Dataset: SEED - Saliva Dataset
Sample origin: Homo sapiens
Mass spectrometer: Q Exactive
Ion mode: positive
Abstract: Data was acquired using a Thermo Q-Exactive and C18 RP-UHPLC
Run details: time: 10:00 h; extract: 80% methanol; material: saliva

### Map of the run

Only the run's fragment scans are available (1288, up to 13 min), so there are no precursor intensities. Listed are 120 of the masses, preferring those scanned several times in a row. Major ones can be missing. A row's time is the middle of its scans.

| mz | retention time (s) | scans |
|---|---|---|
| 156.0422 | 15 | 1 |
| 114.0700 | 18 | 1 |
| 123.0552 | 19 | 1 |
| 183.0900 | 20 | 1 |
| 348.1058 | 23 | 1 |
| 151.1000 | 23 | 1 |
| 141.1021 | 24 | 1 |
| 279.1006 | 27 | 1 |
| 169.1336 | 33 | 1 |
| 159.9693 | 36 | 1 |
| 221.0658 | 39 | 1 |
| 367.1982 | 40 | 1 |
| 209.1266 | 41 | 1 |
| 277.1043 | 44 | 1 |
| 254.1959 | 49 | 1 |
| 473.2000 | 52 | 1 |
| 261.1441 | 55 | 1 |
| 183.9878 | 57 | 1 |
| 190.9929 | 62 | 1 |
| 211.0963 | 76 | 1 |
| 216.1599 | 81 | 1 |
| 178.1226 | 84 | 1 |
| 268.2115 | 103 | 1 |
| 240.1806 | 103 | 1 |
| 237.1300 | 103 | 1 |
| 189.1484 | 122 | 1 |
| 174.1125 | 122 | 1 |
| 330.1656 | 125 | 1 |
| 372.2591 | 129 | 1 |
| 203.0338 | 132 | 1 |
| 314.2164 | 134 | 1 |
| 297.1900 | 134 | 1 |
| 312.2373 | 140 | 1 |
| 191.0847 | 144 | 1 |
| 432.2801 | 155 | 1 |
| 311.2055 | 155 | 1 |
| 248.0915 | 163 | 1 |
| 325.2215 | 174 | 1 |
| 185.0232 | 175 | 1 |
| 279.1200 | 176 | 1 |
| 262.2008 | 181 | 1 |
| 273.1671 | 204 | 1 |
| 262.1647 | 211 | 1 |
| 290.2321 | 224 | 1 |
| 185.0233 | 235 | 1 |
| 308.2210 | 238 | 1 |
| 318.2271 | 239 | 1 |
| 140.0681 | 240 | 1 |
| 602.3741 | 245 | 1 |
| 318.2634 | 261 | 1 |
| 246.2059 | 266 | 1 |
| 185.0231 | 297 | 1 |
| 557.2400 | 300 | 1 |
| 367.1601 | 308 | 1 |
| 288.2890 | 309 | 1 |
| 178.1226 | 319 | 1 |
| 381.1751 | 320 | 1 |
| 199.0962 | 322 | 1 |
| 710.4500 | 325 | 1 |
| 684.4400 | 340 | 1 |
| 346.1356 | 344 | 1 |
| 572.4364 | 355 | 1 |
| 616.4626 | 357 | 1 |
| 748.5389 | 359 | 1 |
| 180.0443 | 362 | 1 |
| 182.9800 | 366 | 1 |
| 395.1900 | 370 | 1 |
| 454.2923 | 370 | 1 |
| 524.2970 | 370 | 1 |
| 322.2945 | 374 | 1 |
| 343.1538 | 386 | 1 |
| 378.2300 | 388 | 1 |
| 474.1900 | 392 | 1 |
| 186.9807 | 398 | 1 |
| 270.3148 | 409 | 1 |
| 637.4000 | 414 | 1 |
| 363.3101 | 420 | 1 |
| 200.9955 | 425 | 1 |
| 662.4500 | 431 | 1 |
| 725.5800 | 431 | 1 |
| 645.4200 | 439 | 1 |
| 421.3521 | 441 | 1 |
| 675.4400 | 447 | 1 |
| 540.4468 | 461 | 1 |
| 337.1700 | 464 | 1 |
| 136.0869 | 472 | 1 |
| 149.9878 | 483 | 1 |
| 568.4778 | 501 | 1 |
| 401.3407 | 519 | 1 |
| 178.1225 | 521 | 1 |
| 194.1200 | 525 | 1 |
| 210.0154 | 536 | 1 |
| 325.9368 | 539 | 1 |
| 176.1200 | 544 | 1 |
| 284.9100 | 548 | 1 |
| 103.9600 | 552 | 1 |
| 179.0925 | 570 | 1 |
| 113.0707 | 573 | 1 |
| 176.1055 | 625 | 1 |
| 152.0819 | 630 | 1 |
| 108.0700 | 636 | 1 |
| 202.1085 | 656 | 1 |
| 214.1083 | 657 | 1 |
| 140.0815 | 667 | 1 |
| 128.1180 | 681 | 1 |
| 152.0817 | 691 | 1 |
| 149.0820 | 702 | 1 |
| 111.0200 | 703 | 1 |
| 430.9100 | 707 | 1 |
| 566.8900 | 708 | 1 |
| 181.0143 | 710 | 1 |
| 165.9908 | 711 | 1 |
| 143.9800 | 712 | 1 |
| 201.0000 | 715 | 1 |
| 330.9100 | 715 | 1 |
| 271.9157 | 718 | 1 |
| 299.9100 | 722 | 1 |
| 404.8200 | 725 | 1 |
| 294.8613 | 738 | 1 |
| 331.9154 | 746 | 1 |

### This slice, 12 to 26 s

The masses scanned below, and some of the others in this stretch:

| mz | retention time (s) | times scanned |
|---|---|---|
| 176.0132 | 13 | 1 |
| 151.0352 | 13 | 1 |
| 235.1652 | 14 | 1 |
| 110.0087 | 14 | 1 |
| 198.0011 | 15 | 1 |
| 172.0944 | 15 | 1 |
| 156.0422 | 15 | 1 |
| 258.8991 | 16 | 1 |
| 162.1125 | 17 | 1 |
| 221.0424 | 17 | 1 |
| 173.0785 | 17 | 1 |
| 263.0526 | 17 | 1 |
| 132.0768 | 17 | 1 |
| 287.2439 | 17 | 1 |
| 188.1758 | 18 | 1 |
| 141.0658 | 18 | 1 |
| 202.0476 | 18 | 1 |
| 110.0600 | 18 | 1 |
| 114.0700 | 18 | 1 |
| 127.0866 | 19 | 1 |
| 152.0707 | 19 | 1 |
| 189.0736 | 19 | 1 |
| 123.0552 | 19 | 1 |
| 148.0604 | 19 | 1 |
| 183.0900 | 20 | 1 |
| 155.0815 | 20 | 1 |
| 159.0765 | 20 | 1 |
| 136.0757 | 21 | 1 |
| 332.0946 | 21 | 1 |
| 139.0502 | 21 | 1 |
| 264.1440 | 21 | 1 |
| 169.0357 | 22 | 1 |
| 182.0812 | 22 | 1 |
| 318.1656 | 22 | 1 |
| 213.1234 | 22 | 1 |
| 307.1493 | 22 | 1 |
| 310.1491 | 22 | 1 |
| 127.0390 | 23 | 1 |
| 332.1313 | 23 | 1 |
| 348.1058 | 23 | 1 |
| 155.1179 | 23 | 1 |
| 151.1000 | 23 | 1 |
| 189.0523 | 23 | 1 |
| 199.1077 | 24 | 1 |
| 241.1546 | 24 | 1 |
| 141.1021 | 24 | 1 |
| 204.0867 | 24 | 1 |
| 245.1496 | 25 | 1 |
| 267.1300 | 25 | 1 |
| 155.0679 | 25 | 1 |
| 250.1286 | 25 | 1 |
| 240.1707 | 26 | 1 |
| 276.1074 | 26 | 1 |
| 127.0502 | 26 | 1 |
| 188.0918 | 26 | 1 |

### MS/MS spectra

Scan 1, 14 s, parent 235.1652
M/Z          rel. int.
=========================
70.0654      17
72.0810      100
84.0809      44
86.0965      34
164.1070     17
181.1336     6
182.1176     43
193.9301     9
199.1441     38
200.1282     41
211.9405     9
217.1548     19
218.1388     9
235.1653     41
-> Likely formula C10H22N2O4 ([M+H]+, ion C10H23N2O4+). Class: Organooxygen compounds.
Fragment ions:
70.0654 C4H8N+
72.0810 C4H10N+
84.0809 C5H10N+
86.0965 C5H12N+
164.1070 C10H14NO+
181.1336 C10H17N2O+ loss of 3 H2O
182.1176 C10H16NO2+ loss of 2 H2O + NH3
199.1441 C10H19N2O2+ loss of 2 H2O
200.1282 C10H18NO3+ loss of H2O + NH3
217.1548 C10H21N2O3+ loss of H2O
218.1388 C10H20NO4+ loss of NH3
235.1653 precursor
Ranked candidates for C10H22N2O4 [M+H]+:
CC(O)C(O)C(O)C(=O)CNCCCCN (in silico), p=6%
CC1OC(O)C(NCCCCN)C(O)C1O (in silico), p=6%
CC1OC(NCCCCN)C(O)C(O)C1O (in silico), p=3%
something else, p=85%

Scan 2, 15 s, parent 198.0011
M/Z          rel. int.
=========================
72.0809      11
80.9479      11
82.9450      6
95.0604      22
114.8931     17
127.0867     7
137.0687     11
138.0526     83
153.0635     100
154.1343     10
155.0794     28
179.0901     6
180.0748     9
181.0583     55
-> No confident formula. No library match.

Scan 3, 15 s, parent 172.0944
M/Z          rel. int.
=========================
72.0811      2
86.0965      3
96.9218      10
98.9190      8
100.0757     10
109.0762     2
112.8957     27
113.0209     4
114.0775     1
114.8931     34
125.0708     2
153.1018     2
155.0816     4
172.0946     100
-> Losses from the precursor: C3H9N to 113.0209. By mass alone: 86.0965 C5H12N+, 72.0811 C4H10N+. No confident formula. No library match.

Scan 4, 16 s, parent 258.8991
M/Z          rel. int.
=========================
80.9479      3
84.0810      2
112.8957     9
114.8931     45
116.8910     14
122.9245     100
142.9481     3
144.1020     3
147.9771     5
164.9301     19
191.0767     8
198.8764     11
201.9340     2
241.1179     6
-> Reads as inorganic or metal-containing ion.

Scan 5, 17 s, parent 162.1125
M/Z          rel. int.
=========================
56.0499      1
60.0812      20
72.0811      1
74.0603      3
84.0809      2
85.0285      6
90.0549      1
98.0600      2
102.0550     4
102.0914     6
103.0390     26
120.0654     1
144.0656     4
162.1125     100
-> The ion is C7H16NO3+.
Fragment ions:
56.0499 C3H6N+
60.0812 C3H10N+
72.0811 C4H10N+ loss of C3H6O3
74.0603 C3H8NO+ loss of C4H8O2
84.0809 C5H10N+ loss of C2H6O3
85.0285 C4H5O2+
90.0549 C3H8NO2+ loss of C4H8O
98.0600 C5H8NO+
102.0550 C4H8NO2+ loss of C3H8O
102.0914 C5H12NO+ loss of C2H4O2
103.0390 C4H7O3+ loss of C3H9N
162.1125 precursor

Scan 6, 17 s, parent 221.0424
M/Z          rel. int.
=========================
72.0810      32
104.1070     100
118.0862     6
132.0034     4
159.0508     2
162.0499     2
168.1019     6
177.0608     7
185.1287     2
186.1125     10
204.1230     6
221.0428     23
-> By mass alone: 72.0810 C4H10N+. No confident formula. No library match.

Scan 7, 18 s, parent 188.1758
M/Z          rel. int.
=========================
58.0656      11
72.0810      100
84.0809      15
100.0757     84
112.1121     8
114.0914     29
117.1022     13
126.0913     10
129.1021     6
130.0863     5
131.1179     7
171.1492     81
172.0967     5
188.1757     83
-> C9H21N3O, seen as [M+H]+; assigned to N8-Acetylspermidine, CC(=O)NCCCCNCCCN. Class: Carboximidic acids and derivatives.
Fragment ions:
58.0656 C3H8N+
72.0810 C4H10N+
84.0809 C5H10N+
100.0757 C5H10NO+ (*CCCNC(C)=O)
112.1121 C7H14N+ loss of C2H8N2O
114.0914 C6H12NO+ (*CCCCNC(C)=O)
117.1022 C5H13N2O+ loss of C4H9N
129.1021 C6H13N2O+ (*NCCCCNC(C)=O)
131.1179 C6H15N2O+ (*NCCCCNC(C)=O)
171.1492 C9H19N2O+ loss of NH3
188.1757 precursor
Ranked candidates for C9H21N3O [M+H]+:
N8-Acetylspermidine, CC(=O)NCCCCNCCCN, p=93%
something else, p=7%

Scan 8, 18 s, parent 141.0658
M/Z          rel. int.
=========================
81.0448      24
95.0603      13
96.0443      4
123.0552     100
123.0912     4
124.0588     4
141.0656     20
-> [M+H]+ of C6H8N2O2; best candidate, uncertain: imidazole propionate, O=C(O)CCc1c[nH]cn1. Class: Azoles.
Fragment ions:
81.0448 C4H5N2+ loss of C2H4O2
95.0603 C5H7N2+ loss of CH2O2
123.0552 C6H7N2O+ loss of H2O
141.0656 precursor
Ranked candidates for C6H8N2O2 [M+H]+:
imidazole propionate, O=C(O)CCc1c[nH]cn1, p=53%
2-(1,2-dihydropyrazin-2-yl)acetic acid, O=C(O)CC1C=NC=CN1, p=5%
something else, p=42%

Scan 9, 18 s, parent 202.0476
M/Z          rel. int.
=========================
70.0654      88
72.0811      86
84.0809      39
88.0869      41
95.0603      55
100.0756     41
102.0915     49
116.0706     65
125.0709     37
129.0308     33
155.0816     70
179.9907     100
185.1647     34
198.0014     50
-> By mass alone: 95.0603 C5H7N2+. No confident formula. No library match.

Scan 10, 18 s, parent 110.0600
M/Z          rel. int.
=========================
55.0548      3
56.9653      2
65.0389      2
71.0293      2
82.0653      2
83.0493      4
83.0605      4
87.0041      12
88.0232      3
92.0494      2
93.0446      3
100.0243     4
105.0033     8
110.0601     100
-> The ion is C6H8NO+. A better scan would help confirm this.

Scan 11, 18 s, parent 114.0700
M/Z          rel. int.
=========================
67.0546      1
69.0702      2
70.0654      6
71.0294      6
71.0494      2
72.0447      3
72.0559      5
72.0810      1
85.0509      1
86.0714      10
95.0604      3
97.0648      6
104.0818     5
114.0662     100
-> No confident formula. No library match.

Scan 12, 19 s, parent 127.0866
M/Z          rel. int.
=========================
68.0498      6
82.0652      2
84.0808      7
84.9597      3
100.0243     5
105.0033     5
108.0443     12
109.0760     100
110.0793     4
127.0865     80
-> Likely formula C6H10N2O ([M+H]+, ion C6H11N2O+).
Fragment ions:
68.0498 C4H6N+ loss of C2H5NO
84.0808 C5H10N+ loss of HNCO
109.0760 C6H9N2+ loss of H2O
127.0865 precursor

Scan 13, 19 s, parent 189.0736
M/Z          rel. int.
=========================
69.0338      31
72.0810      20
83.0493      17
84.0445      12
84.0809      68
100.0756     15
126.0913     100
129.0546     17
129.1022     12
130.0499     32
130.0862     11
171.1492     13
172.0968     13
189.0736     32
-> By mass alone: 130.0499 C5H8NO3+, 84.0809 C5H10N+, 84.0445 C4H6NO+. Often a marker: 84.0809 (lysine or pipecolate immonium); isomers are possible. No confident formula. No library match.

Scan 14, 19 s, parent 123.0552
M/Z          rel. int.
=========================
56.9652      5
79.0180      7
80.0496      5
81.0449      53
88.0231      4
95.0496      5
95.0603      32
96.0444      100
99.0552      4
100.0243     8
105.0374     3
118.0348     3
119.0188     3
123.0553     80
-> Appears at about the same time as scan 8, and together they fit one molecule, C6H8N2O2, as [M+H]+ there and [M+H-H2O]+ here. That would make the ion C6H7N2O+.
Fragment ions:
79.0180 C5H3O+ loss of CH4N2
80.0496 C5H6N+ loss of HNCO
81.0449 C4H5N2+ loss of C2H2O
95.0603 C5H7N2+ loss of CO
96.0444 C5H6NO+ loss of HCN
123.0553 precursor
Ranked candidates:
2-Acetylpyrazine, CC(=O)c1cnccn1 as [M+H]+, p=39%
imidazole propionate, O=C(O)CCc1c[nH]cn1 as [M+H-H2O]+, p=7%
something else, p=54%

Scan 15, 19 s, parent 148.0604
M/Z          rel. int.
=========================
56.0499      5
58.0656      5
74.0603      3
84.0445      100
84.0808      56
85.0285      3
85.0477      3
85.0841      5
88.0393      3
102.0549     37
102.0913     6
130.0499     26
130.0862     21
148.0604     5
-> Level 3: C5H9NO4 | [M+H]+ | glutamic acid or isomer | NC(CCC(=O)O)C(=O)O. Class: Carboxylic acids and derivatives.
Fragment ions:
56.0499 C3H6N+ loss of C2H4O4
84.0445 C4H6NO+ loss of CH2O2 + H2O
85.0285 C4H5O2+ loss of CH5NO2
102.0549 C4H8NO2+ loss of CH2O2
130.0499 C5H8NO3+ loss of H2O
148.0604 precursor

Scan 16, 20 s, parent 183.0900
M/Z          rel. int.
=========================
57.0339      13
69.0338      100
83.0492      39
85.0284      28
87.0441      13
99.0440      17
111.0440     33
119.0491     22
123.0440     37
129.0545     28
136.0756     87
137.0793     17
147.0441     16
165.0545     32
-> Formula candidates: C5H16N2O3P+ 0.38. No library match.

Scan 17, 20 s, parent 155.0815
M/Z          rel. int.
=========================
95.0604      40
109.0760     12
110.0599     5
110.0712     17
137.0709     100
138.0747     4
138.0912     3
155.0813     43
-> The ion is C7H11N2O2+.
Fragment ions:
95.0604 C5H7N2+ loss of C2H4O2
109.0760 C6H9N2+ loss of CH2O2
110.0599 C6H8NO+ loss of CH3NO
137.0709 C7H9N2O+ loss of H2O
155.0813 precursor

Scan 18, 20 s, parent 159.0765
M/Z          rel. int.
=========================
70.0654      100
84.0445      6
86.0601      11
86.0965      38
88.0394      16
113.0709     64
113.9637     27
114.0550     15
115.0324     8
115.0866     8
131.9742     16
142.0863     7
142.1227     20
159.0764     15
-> Likely formula C6H10N2O3 ([M+H]+, ion C6H11N2O3+).
Fragment ions:
70.0654 C4H8N+ loss of C2H3NO3
84.0445 C4H6NO+ loss of C2H5NO2
86.0601 C4H8NO+ loss of C2H3NO2
88.0394 C3H6NO2+ loss of C3H5NO
113.0709 C5H9N2O+ loss of CH2O2
114.0550 C5H8NO2+ loss of CH3NO
115.0866 C5H11N2O+ loss of CO2
159.0764 precursor

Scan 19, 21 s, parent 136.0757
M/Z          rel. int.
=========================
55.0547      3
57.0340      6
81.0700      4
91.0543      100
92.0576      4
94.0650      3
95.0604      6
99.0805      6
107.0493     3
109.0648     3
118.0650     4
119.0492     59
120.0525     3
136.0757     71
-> The ion is C8H10NO+. May be an in-source fragment.
Fragment ions:
57.0340 C3H5O+ loss of C5H5N
91.0543 C7H7+ loss of CH3NO
118.0650 C8H8N+ loss of H2O
119.0492 C8H7O+ loss of NH3
136.0757 precursor

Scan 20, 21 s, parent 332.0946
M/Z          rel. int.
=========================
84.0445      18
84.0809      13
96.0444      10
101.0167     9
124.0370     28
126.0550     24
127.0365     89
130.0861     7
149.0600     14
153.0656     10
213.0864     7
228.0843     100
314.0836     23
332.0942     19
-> Likely formula C11H19NO9 ([M+Na]+, ion C11H19NNaO9+).
Fragment ions:
84.0445 C4H6NO+
84.0809 C5H10N+
96.0444 C5H6NO+
124.0370 C4H7NNaO2+
126.0550 C6H8NO2+
127.0365 C4H8NaO3+
130.0861 C6H12NO2+
149.0600 C9H9O2+
228.0843 C8H15NNaO5+
314.0836 C11H17NNaO8+ loss of H2O
332.0942 precursor

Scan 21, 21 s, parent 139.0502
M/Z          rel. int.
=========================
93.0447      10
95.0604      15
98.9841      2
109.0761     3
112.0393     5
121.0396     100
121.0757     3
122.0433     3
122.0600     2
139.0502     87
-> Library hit: Urocanic acid; C6H6N2O2; [M+H]+; [nH]1cncc1C=CC(=O)O. Compound class: Azoles.
Fragment ions:
93.0447 C5H5N2+ loss of CH2O2
95.0604 C5H7N2+ loss of CO2
121.0396 C6H5N2O+ loss of H2O
139.0502 precursor

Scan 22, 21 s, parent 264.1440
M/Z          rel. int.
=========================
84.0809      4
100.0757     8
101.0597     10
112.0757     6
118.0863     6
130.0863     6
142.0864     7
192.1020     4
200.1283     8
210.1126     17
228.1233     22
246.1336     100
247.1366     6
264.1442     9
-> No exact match. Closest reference: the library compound, CC(CO)NC(C=O)C(O)C(O)C(O)CO ([M+H]+ 238.1285), shifted by +26.0157 (+C2H2). Ion C11H22NO6+, neutral C11H21NO6. Likely change: C2H2 more (two carbons and a double bond). Treat the relationship as a lead only.
Fragment ions:
84.0809 C5H10N+
100.0757 C5H10NO+
112.0757 C6H10NO+
118.0863 C5H12NO2+
130.0863 C6H12NO2+
142.0864 C7H12NO2+
192.1020 C11H14NO2+
200.1283 C10H18NO3+ loss of CH2O2 + H2O
210.1126 C11H16NO3+ loss of 3 H2O
228.1233 C11H18NO4+ loss of 2 H2O
246.1336 C11H20NO5+ loss of H2O
264.1442 precursor

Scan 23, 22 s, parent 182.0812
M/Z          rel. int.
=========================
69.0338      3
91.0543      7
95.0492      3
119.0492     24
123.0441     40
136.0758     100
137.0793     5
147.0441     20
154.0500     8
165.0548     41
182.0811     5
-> [M+H]+, C9H11NO3, c1(CC(N)C(=O)O)ccc(O)cc1, Tyrosine [level 2]. Class: Organic acids and derivatives / Carboxylic acids and derivatives.
Fragment ions:
91.0543 C7H7+ loss of C2H5NO3
95.0492 C6H7O+ loss of C3H5NO2
119.0492 C8H7O+ loss of CH5NO2
123.0441 C7H7O2+ loss of C2H5NO
136.0758 C8H10NO+ loss of CH2O2
147.0441 C9H7O2+ loss of H2O + NH3
165.0548 C9H9O3+ loss of NH3
182.0811 precursor

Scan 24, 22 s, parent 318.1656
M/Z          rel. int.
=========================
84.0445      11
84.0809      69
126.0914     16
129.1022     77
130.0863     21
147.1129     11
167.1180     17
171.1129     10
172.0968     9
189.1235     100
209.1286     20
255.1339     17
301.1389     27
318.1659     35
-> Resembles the [M+H]+ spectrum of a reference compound (NC(CCCCNC(=O)CCC(N)C(=O)O)C(=O)O, m/z 276.1554); the precursor differs by +C2H2O. That gives C13H23N3O6 ([M+H]+). Treat the relationship as a lead only.
Fragment ions:
84.0445 C4H6NO+
84.0809 C5H10N+
126.0914 C7H12NO+
129.1022 C6H13N2O+
130.0863 C6H12NO2+
147.1129 C6H15N2O2+
167.1180 C9H15N2O+
171.1129 C8H15N2O2+
172.0968 C8H14NO3+
189.1235 C8H17N2O3+
209.1286 C11H17N2O2+
255.1339 C12H19N2O4+ loss of CH5NO2
301.1389 C13H21N2O6+ loss of NH3
318.1659 precursor

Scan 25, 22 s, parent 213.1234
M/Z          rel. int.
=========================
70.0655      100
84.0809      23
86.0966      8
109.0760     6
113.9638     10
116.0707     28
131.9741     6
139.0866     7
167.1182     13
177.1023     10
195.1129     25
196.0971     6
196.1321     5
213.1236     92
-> Likely formula C10H16N2O3 ([M+H]+, ion C10H17N2O3+). Class: Carboxylic acids and derivatives.
Fragment ions:
70.0655 C4H8N+
84.0809 C5H10N+
86.0966 C5H12N+
109.0760 C6H9N2+
116.0707 C5H10NO2+ loss of C5H7NO
139.0866 C7H11N2O+ loss of C3H6O2
167.1182 C9H15N2O+ loss of CH2O2
177.1023 C10H13N2O+ loss of 2 H2O
195.1129 C10H15N2O2+ loss of H2O
196.0971 C10H14NO3+ loss of NH3
213.1236 precursor
Ranked candidates for C10H16N2O3 [M+H]+:
Pro-Pro, O=C(O)C1CCCN1C(=O)C1CCCN1, p=44%
something else, p=56%

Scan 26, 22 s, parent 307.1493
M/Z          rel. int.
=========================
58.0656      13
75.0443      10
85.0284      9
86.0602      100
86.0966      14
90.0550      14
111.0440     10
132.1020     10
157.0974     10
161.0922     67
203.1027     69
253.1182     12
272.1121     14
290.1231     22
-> Best ion formula, uncertain: C12H23N2O7+.
Fragment ions:
58.0656 C3H8N+
75.0443 C3H7O2+
85.0284 C4H5O2+
86.0602 C4H8NO+
86.0966 C5H12N+
90.0550 C3H8NO2+
111.0440 C6H7O2+
132.1020 C6H14NO2+
157.0974 C7H13N2O2+
161.0922 C6H13N2O3+
203.1027 C8H15N2O4+
253.1182 C12H17N2O4+ loss of 3 H2O
272.1121 C12H18NO6+ loss of H2O + NH3
290.1231 C12H20NO7+ loss of NH3

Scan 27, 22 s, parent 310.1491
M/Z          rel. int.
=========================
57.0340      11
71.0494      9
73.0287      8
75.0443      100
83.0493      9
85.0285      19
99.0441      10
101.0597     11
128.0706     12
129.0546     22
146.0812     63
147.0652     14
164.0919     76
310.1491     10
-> Best ion formula, uncertain: C12H24NO8+.
Fragment ions:
57.0340 C3H5O+
71.0494 C4H7O+
73.0287 C3H5O2+
75.0443 C3H7O2+
83.0493 C5H7O+
85.0285 C4H5O2+
99.0441 C5H7O2+
101.0597 C5H9O2+
128.0706 C6H10NO2+
129.0546 C6H9O3+
146.0812 C6H12NO3+
147.0652 C6H11O4+
164.0919 C6H14NO4+
310.1491 precursor

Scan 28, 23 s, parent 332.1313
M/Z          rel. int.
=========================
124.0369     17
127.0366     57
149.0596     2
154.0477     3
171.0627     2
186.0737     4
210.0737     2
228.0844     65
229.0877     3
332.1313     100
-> Best ion formula, uncertain: C12H23NNaO8+. Another ion of the same compound would help confirm this.
Fragment ions:
124.0369 C4H7NNaO2+
127.0366 C4H8NaO3+
154.0477 C5H9NNaO3+
186.0737 C6H13NNaO4+
228.0844 C8H15NNaO5+
332.1313 precursor

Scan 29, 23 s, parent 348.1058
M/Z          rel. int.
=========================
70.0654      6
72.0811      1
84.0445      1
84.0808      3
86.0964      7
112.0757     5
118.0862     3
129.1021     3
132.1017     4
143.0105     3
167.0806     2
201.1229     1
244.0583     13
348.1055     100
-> Best ion formula, uncertain: C12H23KNO8+. Another ion of the same compound would help confirm this.
Fragment ions:
70.0654 C4H8N+
72.0811 C4H10N+
84.0445 C4H6NO+
84.0808 C5H10N+
86.0964 C5H12N+
112.0757 C6H10NO+
118.0862 C5H12NO2+
132.1017 C6H14NO2+
143.0105 C4H8KO3+
244.0583 C8H15KNO5+
348.1055 precursor

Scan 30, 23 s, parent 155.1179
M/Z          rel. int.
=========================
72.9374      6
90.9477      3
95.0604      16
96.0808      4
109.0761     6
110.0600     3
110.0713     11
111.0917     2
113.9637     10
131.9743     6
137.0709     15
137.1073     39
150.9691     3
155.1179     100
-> The ion is C8H15N2O+.
Fragment ions:
95.0604 C5H7N2+ loss of C3H8O
96.0808 C6H10N+ loss of C2H5NO
109.0761 C6H9N2+ loss of C2H6O
110.0600 C6H8NO+ loss of C2H7N
111.0917 C6H11N2+ loss of C2H4O
137.1073 C8H13N2+ loss of H2O
155.1179 precursor

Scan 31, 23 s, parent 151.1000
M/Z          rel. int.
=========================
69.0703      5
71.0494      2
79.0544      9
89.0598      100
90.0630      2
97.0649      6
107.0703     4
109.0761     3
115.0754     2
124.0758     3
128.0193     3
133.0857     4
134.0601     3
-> By mass alone: 79.0544 C6H7+. No confident formula. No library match.

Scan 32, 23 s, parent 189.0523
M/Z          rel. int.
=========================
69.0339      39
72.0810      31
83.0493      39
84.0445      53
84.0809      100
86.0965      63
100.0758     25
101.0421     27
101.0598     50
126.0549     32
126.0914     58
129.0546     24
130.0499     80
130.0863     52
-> By mass alone: 130.0499 C5H8NO3+, 84.0809 C5H10N+, 84.0445 C4H6NO+, 83.0493 C5H7O+, 72.0810 C4H10N+, 69.0339 C4H5O+. Often a marker: 84.0809 (lysine or pipecolate immonium), 84.0445 (glutamate or glutamine fragment); isomers are possible. No confident formula. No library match.

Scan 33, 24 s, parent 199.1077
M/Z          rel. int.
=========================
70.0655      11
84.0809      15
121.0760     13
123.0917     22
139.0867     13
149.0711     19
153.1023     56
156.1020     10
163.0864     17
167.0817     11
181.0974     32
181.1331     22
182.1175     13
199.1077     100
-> Comes out with scan 23, and together they fit one molecule, C9H11NO3, as [M+H]+ there and [M+NH4]+ here. The ion is then C9H15N2O3+.
Fragment ions:
70.0655 C4H8N+
84.0809 C5H10N+
121.0760 C7H9N2+ loss of C2H6O3
123.0917 C7H11N2+ loss of C2H4O3
139.0867 C7H11N2O+ loss of C2H4O2
149.0711 C8H9N2O+
153.1023 C8H13N2O+ loss of CH2O2
156.1020 C8H14NO2+ loss of HNCO
163.0864 C9H11N2O+ loss of 2 H2O
167.0817 C8H11N2O2+ loss of CH4O
181.0974 C9H13N2O2+ loss of H2O
199.1077 precursor

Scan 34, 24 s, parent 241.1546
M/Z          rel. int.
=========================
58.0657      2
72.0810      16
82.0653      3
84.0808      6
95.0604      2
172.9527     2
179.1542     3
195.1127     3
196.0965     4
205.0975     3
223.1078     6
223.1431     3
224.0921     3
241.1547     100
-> The ion is C12H21N2O3+.
Fragment ions:
58.0657 C3H8N+
72.0810 C4H10N+
82.0653 C5H8N+
84.0808 C5H10N+
95.0604 C5H7N2+
179.1542 C11H19N2+ loss of CH2O3
195.1127 C10H15N2O2+ loss of C2H6O
196.0965 C10H14NO3+ loss of C2H7N
223.1431 C12H19N2O2+ loss of H2O
241.1547 precursor

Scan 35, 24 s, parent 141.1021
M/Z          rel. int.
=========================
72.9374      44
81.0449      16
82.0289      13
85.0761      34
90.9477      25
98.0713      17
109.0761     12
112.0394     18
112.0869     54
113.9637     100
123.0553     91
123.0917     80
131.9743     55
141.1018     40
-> The ion is C7H13N2O+.

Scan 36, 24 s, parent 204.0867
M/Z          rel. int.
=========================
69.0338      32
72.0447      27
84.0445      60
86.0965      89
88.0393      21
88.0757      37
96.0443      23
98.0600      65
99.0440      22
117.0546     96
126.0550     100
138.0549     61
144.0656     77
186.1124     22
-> The ion is C8H14NO5+.
Fragment ions:
69.0338 C4H5O+
72.0447 C3H6NO+
84.0445 C4H6NO+
86.0965 C5H12N+
88.0393 C3H6NO2+
88.0757 C4H10NO+
96.0443 C5H6NO+
98.0600 C5H8NO+
99.0440 C5H7O2+
117.0546 C5H9O3+ loss of C3H5NO2
126.0550 C6H8NO2+ loss of C2H6O3
138.0549 C7H8NO2+
144.0656 C6H10NO3+ loss of C2H4O2

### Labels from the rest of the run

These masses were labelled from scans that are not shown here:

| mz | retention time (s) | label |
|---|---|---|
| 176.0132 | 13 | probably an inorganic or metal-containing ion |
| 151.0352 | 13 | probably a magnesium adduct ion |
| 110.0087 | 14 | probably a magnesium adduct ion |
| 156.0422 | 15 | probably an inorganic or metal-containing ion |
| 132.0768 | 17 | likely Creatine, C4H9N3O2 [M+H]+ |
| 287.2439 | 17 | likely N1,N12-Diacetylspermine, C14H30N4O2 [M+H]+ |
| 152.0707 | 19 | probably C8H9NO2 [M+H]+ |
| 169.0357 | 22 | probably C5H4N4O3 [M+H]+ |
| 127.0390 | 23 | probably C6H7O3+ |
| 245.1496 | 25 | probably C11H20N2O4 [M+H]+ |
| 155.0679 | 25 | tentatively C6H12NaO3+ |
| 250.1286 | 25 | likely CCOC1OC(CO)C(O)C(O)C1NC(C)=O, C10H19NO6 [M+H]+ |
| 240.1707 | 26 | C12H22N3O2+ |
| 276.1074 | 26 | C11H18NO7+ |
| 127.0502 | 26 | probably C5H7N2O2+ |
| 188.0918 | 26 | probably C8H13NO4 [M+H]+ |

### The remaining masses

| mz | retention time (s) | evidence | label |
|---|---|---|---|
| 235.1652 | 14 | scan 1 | probably C10H22N2O4 [M+H]+ |
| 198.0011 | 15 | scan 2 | unassigned |
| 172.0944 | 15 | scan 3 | unassigned |
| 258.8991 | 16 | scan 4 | probably an inorganic or metal-containing ion |
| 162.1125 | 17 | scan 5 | C7H16NO3+ |
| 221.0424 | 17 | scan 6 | unassigned |
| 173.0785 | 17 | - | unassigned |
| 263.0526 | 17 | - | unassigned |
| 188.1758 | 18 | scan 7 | N8-Acetylspermidine, C9H21N3O [M+H]+ |
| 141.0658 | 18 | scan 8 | tentatively imidazole propionate, C6H8N2O2 [M+H]+ |
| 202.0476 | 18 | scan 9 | unassigned |
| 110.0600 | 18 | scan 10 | probably C6H8NO+ |
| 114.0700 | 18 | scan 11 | unassigned |
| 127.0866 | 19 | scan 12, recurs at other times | probably C6H10N2O [M+H]+ (perhaps background, or a peak's tail) |
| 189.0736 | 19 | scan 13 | unassigned |
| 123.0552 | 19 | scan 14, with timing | probably [M+H-H2O]+ of the molecule that gives 141.0658 (tentatively imidazole propionate) |
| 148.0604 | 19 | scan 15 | tentatively glutamic acid or an isomer, C5H9NO4 [M+H]+ |
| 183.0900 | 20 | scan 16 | unassigned |
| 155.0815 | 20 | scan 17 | C7H11N2O2+ |
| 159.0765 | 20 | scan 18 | probably C6H10N2O3 [M+H]+ |
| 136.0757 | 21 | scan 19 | C8H10NO+ |
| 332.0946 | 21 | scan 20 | probably C11H19NO9 [M+Na]+ |
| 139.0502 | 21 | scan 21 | putatively Urocanic acid, C6H6N2O2 [M+H]+ |
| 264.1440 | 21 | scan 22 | probably C11H21NO6 [M+H]+ |
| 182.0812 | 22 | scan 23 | putatively Tyrosine, C9H11NO3 [M+H]+ |
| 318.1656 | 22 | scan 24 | probably C13H23N3O6 [M+H]+ |
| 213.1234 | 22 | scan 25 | probably C10H16N2O3 [M+H]+ |
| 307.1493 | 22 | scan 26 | tentatively C12H23N2O7+ |
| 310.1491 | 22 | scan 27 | tentatively C12H24NO8+ |
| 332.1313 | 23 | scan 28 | tentatively C12H23NNaO8+ |
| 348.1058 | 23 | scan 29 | tentatively C12H23KNO8+ |
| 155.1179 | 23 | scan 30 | C8H15N2O+ |
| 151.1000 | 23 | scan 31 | unassigned |
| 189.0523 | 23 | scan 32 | unassigned |
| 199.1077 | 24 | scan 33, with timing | probably [M+NH4]+ of the molecule that gives 182.0812 (putatively Tyrosine) |
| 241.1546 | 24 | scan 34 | C12H21N2O3+ |
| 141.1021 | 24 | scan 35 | probably C7H13N2O+ |
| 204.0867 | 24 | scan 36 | C8H14NO5+ |
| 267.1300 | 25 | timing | probably [M+Na]+ of the molecule that gives 245.1496 (C11H20N2O4) |

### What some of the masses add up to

- At 18 s, 2 masses probably come from one molecule, tentatively imidazole propionate (C6H8N2O2): 141.0658 [M+H]+ and 123.0552 [M+H-H2O]+.
- At 22 s, 2 masses probably come from one molecule, putatively Tyrosine (C9H11NO3): 182.0812 [M+H]+ and 199.1077 [M+NH4]+.
- At 25 s, 2 masses probably come from one molecule, C11H20N2O4: 245.1496 [M+H]+ and 267.1300 [M+Na]+.